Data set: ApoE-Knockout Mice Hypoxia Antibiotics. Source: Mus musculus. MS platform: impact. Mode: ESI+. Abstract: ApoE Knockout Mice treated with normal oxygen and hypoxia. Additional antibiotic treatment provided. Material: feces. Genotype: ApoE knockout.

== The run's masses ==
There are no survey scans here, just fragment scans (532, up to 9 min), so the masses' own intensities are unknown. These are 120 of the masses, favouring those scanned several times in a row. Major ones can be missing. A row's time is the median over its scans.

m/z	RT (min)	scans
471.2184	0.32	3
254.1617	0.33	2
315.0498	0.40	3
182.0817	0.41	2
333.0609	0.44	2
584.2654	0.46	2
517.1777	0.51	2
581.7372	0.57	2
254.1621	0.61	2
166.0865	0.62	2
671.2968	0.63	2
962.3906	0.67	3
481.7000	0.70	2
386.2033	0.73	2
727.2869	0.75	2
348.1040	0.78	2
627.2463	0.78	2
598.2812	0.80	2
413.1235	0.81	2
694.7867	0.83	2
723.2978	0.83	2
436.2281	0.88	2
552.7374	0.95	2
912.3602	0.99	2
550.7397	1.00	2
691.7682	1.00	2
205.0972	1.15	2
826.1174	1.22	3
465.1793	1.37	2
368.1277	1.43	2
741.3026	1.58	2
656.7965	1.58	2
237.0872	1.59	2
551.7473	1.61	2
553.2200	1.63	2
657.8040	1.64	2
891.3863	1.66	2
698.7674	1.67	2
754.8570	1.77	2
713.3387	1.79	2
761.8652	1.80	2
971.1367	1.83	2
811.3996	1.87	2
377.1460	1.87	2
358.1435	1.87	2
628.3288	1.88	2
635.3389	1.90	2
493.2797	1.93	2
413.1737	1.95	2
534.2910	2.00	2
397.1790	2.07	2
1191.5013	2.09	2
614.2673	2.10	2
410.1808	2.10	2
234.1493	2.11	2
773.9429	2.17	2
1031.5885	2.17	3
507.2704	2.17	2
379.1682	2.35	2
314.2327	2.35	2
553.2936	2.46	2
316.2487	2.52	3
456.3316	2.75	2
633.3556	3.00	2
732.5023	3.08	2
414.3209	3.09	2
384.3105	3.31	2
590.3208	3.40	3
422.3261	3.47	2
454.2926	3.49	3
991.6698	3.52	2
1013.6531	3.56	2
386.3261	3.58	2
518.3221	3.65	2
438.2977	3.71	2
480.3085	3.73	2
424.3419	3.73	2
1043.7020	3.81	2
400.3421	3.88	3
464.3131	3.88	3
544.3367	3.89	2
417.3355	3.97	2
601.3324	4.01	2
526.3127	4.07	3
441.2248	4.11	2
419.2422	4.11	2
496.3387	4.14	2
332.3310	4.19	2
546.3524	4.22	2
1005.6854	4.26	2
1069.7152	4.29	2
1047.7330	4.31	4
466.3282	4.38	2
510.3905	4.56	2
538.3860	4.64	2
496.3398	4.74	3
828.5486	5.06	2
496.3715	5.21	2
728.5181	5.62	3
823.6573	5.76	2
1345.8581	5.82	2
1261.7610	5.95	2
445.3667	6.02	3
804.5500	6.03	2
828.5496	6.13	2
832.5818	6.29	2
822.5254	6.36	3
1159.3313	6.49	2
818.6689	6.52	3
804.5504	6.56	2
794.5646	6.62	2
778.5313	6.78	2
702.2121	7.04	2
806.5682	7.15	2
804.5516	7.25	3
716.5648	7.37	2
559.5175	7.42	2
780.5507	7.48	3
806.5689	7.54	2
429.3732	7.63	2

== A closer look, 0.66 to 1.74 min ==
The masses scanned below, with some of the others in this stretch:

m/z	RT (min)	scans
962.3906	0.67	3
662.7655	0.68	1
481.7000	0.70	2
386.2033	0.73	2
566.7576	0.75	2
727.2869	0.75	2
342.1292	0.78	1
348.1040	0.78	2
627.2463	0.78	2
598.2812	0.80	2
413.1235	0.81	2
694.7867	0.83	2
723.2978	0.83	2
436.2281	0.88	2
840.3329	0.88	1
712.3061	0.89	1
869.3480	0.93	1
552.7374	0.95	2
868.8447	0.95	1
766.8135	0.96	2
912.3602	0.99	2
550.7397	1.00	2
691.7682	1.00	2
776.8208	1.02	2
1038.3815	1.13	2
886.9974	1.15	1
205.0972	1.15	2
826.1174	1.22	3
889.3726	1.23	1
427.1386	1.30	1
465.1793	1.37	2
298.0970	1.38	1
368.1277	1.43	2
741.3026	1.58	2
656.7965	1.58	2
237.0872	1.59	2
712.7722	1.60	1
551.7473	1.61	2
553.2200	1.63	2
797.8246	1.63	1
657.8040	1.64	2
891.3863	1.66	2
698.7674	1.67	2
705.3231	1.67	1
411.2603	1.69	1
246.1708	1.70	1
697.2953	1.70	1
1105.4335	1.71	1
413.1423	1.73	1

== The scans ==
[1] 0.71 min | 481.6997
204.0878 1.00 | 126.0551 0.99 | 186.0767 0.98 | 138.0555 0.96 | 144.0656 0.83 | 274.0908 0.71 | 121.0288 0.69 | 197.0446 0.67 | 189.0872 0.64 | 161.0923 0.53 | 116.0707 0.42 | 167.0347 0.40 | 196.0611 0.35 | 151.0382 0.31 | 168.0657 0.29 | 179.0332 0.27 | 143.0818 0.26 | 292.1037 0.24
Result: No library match. No formula scored well. Low-mass fragments fit 144.0656 C6H10NO3+, 138.0555 C7H8NO2+, 116.0707 C5H10NO2+.

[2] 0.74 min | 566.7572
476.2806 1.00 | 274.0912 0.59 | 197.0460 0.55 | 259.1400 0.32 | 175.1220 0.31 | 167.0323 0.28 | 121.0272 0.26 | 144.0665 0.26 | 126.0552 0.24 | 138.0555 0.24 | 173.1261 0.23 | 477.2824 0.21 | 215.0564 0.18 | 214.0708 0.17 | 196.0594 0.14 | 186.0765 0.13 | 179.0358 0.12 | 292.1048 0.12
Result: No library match. No formula scored well. Low-mass fragments fit 144.0665 C6H10NO3+, 138.0555 C7H8NO2+.

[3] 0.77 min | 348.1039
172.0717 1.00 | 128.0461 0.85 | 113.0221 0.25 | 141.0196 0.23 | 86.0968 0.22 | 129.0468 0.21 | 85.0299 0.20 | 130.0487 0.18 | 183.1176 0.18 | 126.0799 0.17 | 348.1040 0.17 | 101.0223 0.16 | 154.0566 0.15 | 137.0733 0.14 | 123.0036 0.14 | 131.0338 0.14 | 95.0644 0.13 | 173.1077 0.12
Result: Likely formula C12H17N3O9 ([M+H]+, ion C12H18N3O9+). (p = 0.72).
Assigned peaks:
  m/z 86.0968 C5H12N+
  m/z 113.0221 C3H3N3O2+•
  m/z 128.0461 C4H6N3O2+
  m/z 131.0338 C5H7O4+
  m/z 172.0717 C6H10N3O3+
  m/z 173.1077 C11H13N2+
  m/z 348.1040 C12H18N3O9+ (precursor)
Structure candidates for C12H17N3O9 [M+H]+, most likely first:
  Cc1ncc([N+](=O)[O-])n1CCOC1OC(C(=O)O)C(O)C(O)C1O: 0.40
  Cc1nc([N+](=O)[O-])cn1CCOC1OC(C(=O)O)C(O)C(O)C1O (in silico): 0.05
  something else: 0.55

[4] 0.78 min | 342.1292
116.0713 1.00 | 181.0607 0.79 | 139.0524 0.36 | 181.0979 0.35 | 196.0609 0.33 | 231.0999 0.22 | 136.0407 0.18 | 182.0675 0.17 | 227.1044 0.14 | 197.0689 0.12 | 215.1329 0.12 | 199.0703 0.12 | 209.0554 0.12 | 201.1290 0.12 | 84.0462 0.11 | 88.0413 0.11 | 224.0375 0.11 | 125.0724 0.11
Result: Best ion formula, uncertain: C14H20N3O7+. (p = 0.68).
Assigned peaks:
  m/z 116.0713 C5H10NO2+
  m/z 181.0607 C8H9N2O3+
  m/z 181.0979 C9H13N2O2+
  m/z 196.0609 C9H10NO4+
  m/z 197.0689 C9H11NO4+•
  m/z 199.0703 C8H11N2O4+
  m/z 209.0554 C9H9N2O4+
  m/z 227.1044 C13H13N3O+•
  m/z 231.0999 C12H13N3O2+•

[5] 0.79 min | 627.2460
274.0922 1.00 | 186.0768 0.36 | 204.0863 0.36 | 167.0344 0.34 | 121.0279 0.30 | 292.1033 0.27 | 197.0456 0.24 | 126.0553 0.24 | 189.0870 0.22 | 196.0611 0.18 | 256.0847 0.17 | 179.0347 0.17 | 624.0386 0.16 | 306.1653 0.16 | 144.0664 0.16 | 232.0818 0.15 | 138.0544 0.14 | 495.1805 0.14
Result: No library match. No formula scored well. Low-mass fragments fit 144.0664 C6H10NO3+, 126.0553 C6H8NO2+.

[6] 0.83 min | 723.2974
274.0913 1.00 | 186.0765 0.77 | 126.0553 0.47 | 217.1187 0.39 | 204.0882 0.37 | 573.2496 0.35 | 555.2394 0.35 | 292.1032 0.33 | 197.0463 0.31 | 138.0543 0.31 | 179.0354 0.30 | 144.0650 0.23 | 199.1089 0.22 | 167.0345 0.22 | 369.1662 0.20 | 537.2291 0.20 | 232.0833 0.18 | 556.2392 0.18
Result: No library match. No formula scored well. Low-mass fragments fit 144.0650 C6H10NO3+, 126.0553 C6H8NO2+.

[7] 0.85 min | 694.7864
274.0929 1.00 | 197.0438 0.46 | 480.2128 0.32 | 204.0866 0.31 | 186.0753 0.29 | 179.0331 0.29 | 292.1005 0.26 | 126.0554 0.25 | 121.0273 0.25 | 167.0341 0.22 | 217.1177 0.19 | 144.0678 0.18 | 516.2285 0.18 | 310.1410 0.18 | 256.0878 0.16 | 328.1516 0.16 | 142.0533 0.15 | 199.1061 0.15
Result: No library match. No formula scored well. Low-mass fragments fit 126.0554 C6H8NO2+.

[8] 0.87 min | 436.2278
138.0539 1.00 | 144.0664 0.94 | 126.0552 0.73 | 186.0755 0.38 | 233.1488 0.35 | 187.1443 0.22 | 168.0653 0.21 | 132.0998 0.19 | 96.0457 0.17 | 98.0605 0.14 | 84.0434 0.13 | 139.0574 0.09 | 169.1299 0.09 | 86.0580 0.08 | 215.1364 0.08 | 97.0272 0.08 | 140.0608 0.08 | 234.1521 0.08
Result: Likely formula C18H33N3O9 ([M+H]+, ion C18H34N3O9+). (p = 0.94).
Assigned peaks:
  m/z 98.0605 C5H8NO+
  m/z 126.0552 C6H8NO2+
  m/z 144.0664 C6H10NO3+
  m/z 168.0653 C8H10NO3+
  m/z 186.0755 C8H12NO4+
  m/z 187.1443 C9H19N2O2+
  m/z 233.1488 C10H21N2O4+
Structure candidates for C18H33N3O9 [M+H]+, most likely first:
  CC(=O)NC1C(OC(C)C(N)C(=O)NC(CC(C)C)C(=O)O)OC(CO)C(O)C1O (in silico): 0.10
  CCC(C)C(NC(=O)C(N)C(C)OC1OC(CO)C(O)C(O)C1NC(C)=O)C(=O)O (in silico): 0.06
  something else: 0.84

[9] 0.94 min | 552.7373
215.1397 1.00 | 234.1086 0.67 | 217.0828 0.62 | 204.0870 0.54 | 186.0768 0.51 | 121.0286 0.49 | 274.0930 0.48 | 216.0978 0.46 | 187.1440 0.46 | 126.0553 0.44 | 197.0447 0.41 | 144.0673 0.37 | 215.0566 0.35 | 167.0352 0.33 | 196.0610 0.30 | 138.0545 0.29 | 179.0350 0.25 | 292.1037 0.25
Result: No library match. No formula scored well. Low-mass fragments fit 126.0553 C6H8NO2+.

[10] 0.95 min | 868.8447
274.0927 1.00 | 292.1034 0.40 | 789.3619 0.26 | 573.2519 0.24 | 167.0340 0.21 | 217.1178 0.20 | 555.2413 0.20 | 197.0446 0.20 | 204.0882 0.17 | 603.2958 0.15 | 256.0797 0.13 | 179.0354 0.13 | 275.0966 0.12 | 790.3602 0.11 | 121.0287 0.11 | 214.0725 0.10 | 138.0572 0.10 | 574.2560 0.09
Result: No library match. No formula scored well.

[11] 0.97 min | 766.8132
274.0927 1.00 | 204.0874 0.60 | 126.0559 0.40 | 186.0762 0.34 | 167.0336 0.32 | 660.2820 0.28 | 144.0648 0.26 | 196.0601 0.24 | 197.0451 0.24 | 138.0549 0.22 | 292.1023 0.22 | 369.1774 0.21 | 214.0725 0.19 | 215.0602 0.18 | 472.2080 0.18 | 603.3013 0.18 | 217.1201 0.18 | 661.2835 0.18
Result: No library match. No formula scored well. Low-mass fragments fit 144.0648 C6H10NO3+, 126.0559 C6H8NO2+.

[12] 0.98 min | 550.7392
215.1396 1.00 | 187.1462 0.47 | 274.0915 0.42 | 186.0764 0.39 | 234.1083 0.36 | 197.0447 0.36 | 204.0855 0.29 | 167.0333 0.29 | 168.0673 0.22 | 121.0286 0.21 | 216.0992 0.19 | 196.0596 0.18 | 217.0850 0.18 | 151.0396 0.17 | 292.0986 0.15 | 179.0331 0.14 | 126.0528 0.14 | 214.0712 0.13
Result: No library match. No formula scored well.

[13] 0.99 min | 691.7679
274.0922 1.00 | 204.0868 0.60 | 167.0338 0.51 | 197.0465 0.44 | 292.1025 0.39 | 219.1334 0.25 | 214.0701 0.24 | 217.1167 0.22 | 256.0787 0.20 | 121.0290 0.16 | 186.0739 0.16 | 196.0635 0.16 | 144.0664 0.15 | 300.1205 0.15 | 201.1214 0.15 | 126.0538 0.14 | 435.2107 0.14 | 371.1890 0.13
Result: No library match. No formula scored well. Low-mass fragments fit 144.0664 C6H10NO3+.

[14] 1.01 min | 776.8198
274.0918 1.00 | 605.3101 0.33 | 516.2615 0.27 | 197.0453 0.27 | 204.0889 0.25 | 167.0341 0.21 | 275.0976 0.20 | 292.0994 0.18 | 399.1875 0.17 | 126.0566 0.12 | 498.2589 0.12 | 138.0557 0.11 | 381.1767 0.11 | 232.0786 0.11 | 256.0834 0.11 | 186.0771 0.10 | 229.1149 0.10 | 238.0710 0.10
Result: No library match. No formula scored well. Low-mass fragments fit 138.0557 C7H8NO2+.

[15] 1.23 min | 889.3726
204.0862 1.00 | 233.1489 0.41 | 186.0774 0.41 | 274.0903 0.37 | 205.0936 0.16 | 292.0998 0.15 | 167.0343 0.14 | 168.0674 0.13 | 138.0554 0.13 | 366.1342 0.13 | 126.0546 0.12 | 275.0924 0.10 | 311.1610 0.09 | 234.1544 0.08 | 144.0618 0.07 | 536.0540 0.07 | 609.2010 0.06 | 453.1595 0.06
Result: Best ion formula, uncertain: C35H61N4O22+. (p = 0.71).
Assigned peaks:
  m/z 126.0546 C6H8NO2+
  m/z 138.0554 C7H8NO2+
  m/z 167.0343 C8H7O4+
  m/z 168.0674 C11H8N2+•
  m/z 204.0862 C8H14NO5+
  m/z 205.0936 C6H13N4O4+
  m/z 233.1489 C10H21N2O4+
  m/z 292.0998 C6H18N3O10+
  m/z 311.1610 C15H23N2O5+

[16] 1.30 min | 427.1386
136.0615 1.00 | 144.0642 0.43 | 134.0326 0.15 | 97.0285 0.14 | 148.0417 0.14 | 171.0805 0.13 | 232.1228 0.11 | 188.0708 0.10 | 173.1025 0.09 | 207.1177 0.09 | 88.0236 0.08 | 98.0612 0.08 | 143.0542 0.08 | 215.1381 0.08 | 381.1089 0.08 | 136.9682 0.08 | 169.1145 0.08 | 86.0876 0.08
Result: Likely formula C16H22N6O6S ([M+H]+, ion C16H23N6O6S+). (p = 0.76).
Assigned peaks:
  m/z 97.0285 C5H5O2+
  m/z 171.0805 C12H11O+
  m/z 173.1025 C6H13N4O2+
  m/z 188.0708 C11H10NO2+
  m/z 232.1228 C8H18N5OS+
Structure candidates for C16H22N6O6S [M+H]+, most likely first:
  CC(=O)NC(CCSCC1OC(n2cnc3c(N)ncnc32)C(O)C1O)C(=O)O (in silico): 0.12
  CC(=O)N(CC1OC(n2cnc3c(N)ncnc32)C(O)C1O)C(CCS)C(=O)O: 0.03
  CSCCC(NC(=O)CC1OC(n2cnc3c(N)ncnc32)C(O)C1O)C(=O)O: 0.03
  something else: 0.82

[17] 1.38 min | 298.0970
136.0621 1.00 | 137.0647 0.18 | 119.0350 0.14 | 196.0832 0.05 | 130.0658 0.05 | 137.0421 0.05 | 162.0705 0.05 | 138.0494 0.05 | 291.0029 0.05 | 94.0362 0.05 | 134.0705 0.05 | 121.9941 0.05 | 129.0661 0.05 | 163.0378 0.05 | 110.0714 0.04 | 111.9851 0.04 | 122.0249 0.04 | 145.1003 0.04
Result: Tentatively 5'-methylthioadenosine, CSCC1OC(n2cnc3c(N)ncnc32)C(O)C1O (C11H15N5O3S, [M+H]+). (p = 0.70).
Assigned peaks:
  m/z 110.0714 C5H8N3+
  m/z 111.9851 C4H2NOS+
  m/z 119.0350 C5H3N4+
  m/z 129.0661 C5H9N2O2+
  m/z 130.0658 C9H8N+
  m/z 134.0705 C7H8N3+
  m/z 136.0621 C5H6N5+
  m/z 137.0421 C8H9S+
  m/z 162.0705 C5H12N3OS+
  m/z 196.0832 C7H10N5O2+
Structure candidates for C11H15N5O3S [M+H]+, most likely first:
  5'-methylthioadenosine, CSCC1OC(n2cnc3c(N)ncnc32)C(O)C1O: 0.70
  something else: 0.30

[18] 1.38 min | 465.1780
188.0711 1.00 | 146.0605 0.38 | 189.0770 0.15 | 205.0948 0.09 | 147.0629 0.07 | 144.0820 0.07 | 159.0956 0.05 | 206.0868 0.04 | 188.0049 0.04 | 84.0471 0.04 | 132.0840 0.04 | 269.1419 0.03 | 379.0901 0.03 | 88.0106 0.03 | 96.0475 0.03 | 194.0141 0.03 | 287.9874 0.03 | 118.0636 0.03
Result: Best ion formula, uncertain: C21H29N4O6S+. (p = 0.61).
Assigned peaks:
  m/z 146.0605 C9H8NO+
  m/z 159.0956 C7H15N2S+
  m/z 188.0711 C11H10NO2+
Structure candidates for C21H28N4O6S [M+H]+, most likely first:
  CSCCC(NC(=O)C(N)CCC(=O)O)C(=O)NC(Cc1c[nH]c2ccccc12)C(=O)O: 0.15
  CSCCC(N)C(=O)NC(CCC(=O)O)C(=O)NC(Cc1c[nH]c2ccccc12)C(=O)O: 0.10
  something else: 0.75

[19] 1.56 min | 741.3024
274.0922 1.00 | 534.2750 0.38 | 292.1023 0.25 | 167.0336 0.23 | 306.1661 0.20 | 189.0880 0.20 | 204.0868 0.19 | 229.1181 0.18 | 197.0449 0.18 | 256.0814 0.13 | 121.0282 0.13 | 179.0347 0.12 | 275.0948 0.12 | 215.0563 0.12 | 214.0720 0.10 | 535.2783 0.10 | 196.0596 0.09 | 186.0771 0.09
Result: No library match. Candidate ion formulas, none certain: C29H49N4O18+, score 0.53. Top candidate: [M+H]+ of C29H48N4O18. Under C29H49N4O18+: fragments: 534.2750 C21H44NO14+, 306.1661 C12H24N3O6+, 292.1023 C11H18NO8+, 274.0922 C11H16NO7+, 256.0814 C11H14NO6+, 229.1181 C10H17N2O4+, 214.0720 C9H12NO5+, 204.0868 C8H14NO5+, 189.0880 C7H13N2O4+, 186.0771 C8H12NO4+, 167.0336 C8H7O4+, 121.0282 C7H5O2+.

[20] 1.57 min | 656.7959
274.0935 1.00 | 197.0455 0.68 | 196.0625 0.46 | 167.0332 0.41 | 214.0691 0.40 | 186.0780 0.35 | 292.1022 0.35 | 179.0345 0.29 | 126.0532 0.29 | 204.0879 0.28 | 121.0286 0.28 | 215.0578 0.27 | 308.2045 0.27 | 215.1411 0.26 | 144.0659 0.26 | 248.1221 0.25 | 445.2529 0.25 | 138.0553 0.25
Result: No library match. No formula scored well. Low-mass fragments fit 144.0659 C6H10NO3+, 138.0553 C7H8NO2+.

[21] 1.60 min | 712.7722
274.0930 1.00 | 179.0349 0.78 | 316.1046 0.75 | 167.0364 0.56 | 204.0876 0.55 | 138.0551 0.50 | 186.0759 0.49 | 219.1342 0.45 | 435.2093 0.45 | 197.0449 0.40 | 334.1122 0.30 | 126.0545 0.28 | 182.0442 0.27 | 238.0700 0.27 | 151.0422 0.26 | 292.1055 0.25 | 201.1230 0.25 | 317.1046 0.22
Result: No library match. No formula scored well.

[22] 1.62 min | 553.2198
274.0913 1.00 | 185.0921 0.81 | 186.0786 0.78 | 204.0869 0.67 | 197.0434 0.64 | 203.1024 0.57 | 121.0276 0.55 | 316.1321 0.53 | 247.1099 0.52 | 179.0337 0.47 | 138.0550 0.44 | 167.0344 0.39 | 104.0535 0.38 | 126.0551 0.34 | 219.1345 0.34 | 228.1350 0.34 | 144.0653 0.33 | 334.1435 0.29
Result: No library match. No formula scored well. Low-mass fragments fit 144.0653 C6H10NO3+.

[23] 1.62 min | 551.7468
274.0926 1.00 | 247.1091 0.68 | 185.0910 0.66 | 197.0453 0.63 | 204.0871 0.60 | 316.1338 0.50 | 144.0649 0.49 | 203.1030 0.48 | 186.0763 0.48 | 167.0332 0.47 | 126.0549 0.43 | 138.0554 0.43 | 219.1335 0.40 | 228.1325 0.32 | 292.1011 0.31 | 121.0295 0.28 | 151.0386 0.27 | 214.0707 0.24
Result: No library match. No formula scored well. Low-mass fragments fit 144.0649 C6H10NO3+, 138.0554 C7H8NO2+.

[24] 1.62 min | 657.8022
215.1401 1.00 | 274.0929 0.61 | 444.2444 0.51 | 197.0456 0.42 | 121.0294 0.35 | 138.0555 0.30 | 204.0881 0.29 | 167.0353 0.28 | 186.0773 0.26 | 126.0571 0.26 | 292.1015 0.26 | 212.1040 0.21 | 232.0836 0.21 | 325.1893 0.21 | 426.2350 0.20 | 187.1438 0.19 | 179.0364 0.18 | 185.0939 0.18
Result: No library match. No formula scored well. Low-mass fragments fit 138.0555 C7H8NO2+.

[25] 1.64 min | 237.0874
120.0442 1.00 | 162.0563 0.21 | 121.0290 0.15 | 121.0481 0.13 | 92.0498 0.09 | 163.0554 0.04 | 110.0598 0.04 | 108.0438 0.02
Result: Likely 2-[(4-acetamidobenzoyl)amino]acetic acid, CC(=O)Nc1ccc(C(=O)NCC(=O)O)cc1 (C11H12N2O4, [M+H]+). (p = 0.74).
Assigned peaks:
  m/z 92.0498 C6H6N+
  m/z 110.0598 C6H8NO+
  m/z 120.0442 C7H6NO+
  m/z 121.0290 C7H5O2+
Structure candidates for C11H12N2O4 [M+H]+, most likely first:
  2-[(4-acetamidobenzoyl)amino]acetic acid, CC(=O)Nc1ccc(C(=O)NCC(=O)O)cc1: 0.74
  something else: 0.26

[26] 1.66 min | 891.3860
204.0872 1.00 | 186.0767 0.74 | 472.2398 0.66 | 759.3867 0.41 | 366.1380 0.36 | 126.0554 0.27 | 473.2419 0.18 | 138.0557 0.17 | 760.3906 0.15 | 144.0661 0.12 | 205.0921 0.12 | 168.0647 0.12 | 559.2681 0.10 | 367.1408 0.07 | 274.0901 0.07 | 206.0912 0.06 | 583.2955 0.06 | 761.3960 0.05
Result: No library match. No formula scored well. Low-mass fragments fit 144.0661 C6H10NO3+, 138.0557 C7H8NO2+, 126.0554 C6H8NO2+.

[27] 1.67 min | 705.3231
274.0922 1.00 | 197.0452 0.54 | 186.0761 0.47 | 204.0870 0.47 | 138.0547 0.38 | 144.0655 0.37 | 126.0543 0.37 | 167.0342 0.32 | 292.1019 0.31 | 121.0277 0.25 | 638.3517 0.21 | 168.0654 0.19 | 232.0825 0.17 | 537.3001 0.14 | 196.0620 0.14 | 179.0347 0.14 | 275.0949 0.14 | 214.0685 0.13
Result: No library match. No formula scored well. Low-mass fragments fit 144.0655 C6H10NO3+.

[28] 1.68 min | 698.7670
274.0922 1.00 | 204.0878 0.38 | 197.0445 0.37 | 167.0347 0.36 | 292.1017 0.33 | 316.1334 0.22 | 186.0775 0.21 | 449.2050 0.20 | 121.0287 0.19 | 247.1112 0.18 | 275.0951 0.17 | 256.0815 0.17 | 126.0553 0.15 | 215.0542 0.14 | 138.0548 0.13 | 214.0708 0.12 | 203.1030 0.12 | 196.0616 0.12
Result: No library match. No formula scored well. Low-mass fragments fit 126.0553 C6H8NO2+.

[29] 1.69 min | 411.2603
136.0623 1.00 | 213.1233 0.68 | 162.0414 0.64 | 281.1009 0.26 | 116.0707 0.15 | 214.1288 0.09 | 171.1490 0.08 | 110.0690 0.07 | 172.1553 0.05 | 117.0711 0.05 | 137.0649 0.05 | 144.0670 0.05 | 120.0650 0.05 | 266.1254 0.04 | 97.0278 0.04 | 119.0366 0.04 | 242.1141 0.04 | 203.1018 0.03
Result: [M+H]+ of C20H34N4O5; a weak lead is CC(C)C(N)C(=O)NC(C(=O)N1CCCC1C(=O)N1CCCC1C(=O)O)C(C)C or something close to it. (p = 0.61).
Assigned peaks:
  m/z 116.0707 C5H10NO2+
  m/z 120.0650 C4H10NO3+
  m/z 136.0623 C7H8N2O+•
  m/z 171.1490 C9H19N2O+
  m/z 213.1233 C10H17N2O3+
  m/z 281.1009 C12H15N3O5+•

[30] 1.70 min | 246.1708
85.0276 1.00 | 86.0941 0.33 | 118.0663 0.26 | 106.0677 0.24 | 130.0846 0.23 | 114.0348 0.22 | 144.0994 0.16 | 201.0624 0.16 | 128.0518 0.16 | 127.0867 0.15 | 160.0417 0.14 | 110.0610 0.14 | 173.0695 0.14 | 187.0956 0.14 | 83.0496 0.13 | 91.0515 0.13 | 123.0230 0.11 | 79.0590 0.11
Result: Composition C12H24NO4+; not identified further. A better scan would help confirm this.

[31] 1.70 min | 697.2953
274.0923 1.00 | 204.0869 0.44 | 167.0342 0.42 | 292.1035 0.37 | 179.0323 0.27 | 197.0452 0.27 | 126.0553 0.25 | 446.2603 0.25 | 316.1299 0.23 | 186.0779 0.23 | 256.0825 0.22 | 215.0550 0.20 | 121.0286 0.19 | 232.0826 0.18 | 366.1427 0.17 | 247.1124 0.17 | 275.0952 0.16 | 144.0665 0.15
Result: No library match. No formula scored well. Low-mass fragments fit 144.0665 C6H10NO3+, 126.0553 C6H8NO2+.

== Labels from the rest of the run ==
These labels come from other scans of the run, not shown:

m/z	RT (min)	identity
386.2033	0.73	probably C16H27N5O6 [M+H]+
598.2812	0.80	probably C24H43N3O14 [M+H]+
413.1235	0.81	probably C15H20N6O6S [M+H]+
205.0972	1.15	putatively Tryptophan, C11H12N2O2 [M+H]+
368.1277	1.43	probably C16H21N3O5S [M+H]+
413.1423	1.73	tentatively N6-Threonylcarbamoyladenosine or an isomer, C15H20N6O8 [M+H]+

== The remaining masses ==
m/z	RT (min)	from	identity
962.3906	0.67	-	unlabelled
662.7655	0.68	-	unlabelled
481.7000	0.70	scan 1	unlabelled
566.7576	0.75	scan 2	unlabelled
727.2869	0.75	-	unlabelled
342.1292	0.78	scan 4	tentatively C14H20N3O7+
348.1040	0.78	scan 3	probably C12H17N3O9 [M+H]+
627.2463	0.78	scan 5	unlabelled
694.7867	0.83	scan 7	unlabelled
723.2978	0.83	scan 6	unlabelled
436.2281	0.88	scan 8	probably C18H33N3O9 [M+H]+
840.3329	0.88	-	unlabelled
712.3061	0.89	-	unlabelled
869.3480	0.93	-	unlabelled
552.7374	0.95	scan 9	unlabelled
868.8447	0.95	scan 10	unlabelled
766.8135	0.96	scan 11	unlabelled
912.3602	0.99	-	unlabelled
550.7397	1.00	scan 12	unlabelled
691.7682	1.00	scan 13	unlabelled
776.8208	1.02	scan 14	unlabelled
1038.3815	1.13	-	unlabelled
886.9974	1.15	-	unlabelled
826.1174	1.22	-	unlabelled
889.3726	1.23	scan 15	tentatively C35H61N4O22+
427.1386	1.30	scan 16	probably C16H22N6O6S [M+H]+
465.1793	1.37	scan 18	tentatively C21H29N4O6S+
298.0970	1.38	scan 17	tentatively 5'-methylthioadenosine, C11H15N5O3S [M+H]+
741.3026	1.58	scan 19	unlabelled
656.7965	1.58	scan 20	unlabelled
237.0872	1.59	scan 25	likely 2-[(4-acetamidobenzoyl)amino]acetic acid, C11H12N2O4 [M+H]+
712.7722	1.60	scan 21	unlabelled
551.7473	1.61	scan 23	unlabelled
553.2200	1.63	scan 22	unlabelled
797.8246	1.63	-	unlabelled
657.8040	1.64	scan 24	unlabelled
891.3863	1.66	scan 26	unlabelled
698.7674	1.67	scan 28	unlabelled
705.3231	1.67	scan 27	unlabelled
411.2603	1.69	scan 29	tentatively CC(C)C(N)C(=O)NC(C(=O)N1CCCC1C(=O)N1CCCC1C(=O)O)C(C)C or an isomer, C20H34N4O5 [M+H]+
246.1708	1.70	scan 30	probably C12H24NO4+
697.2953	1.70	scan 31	unlabelled
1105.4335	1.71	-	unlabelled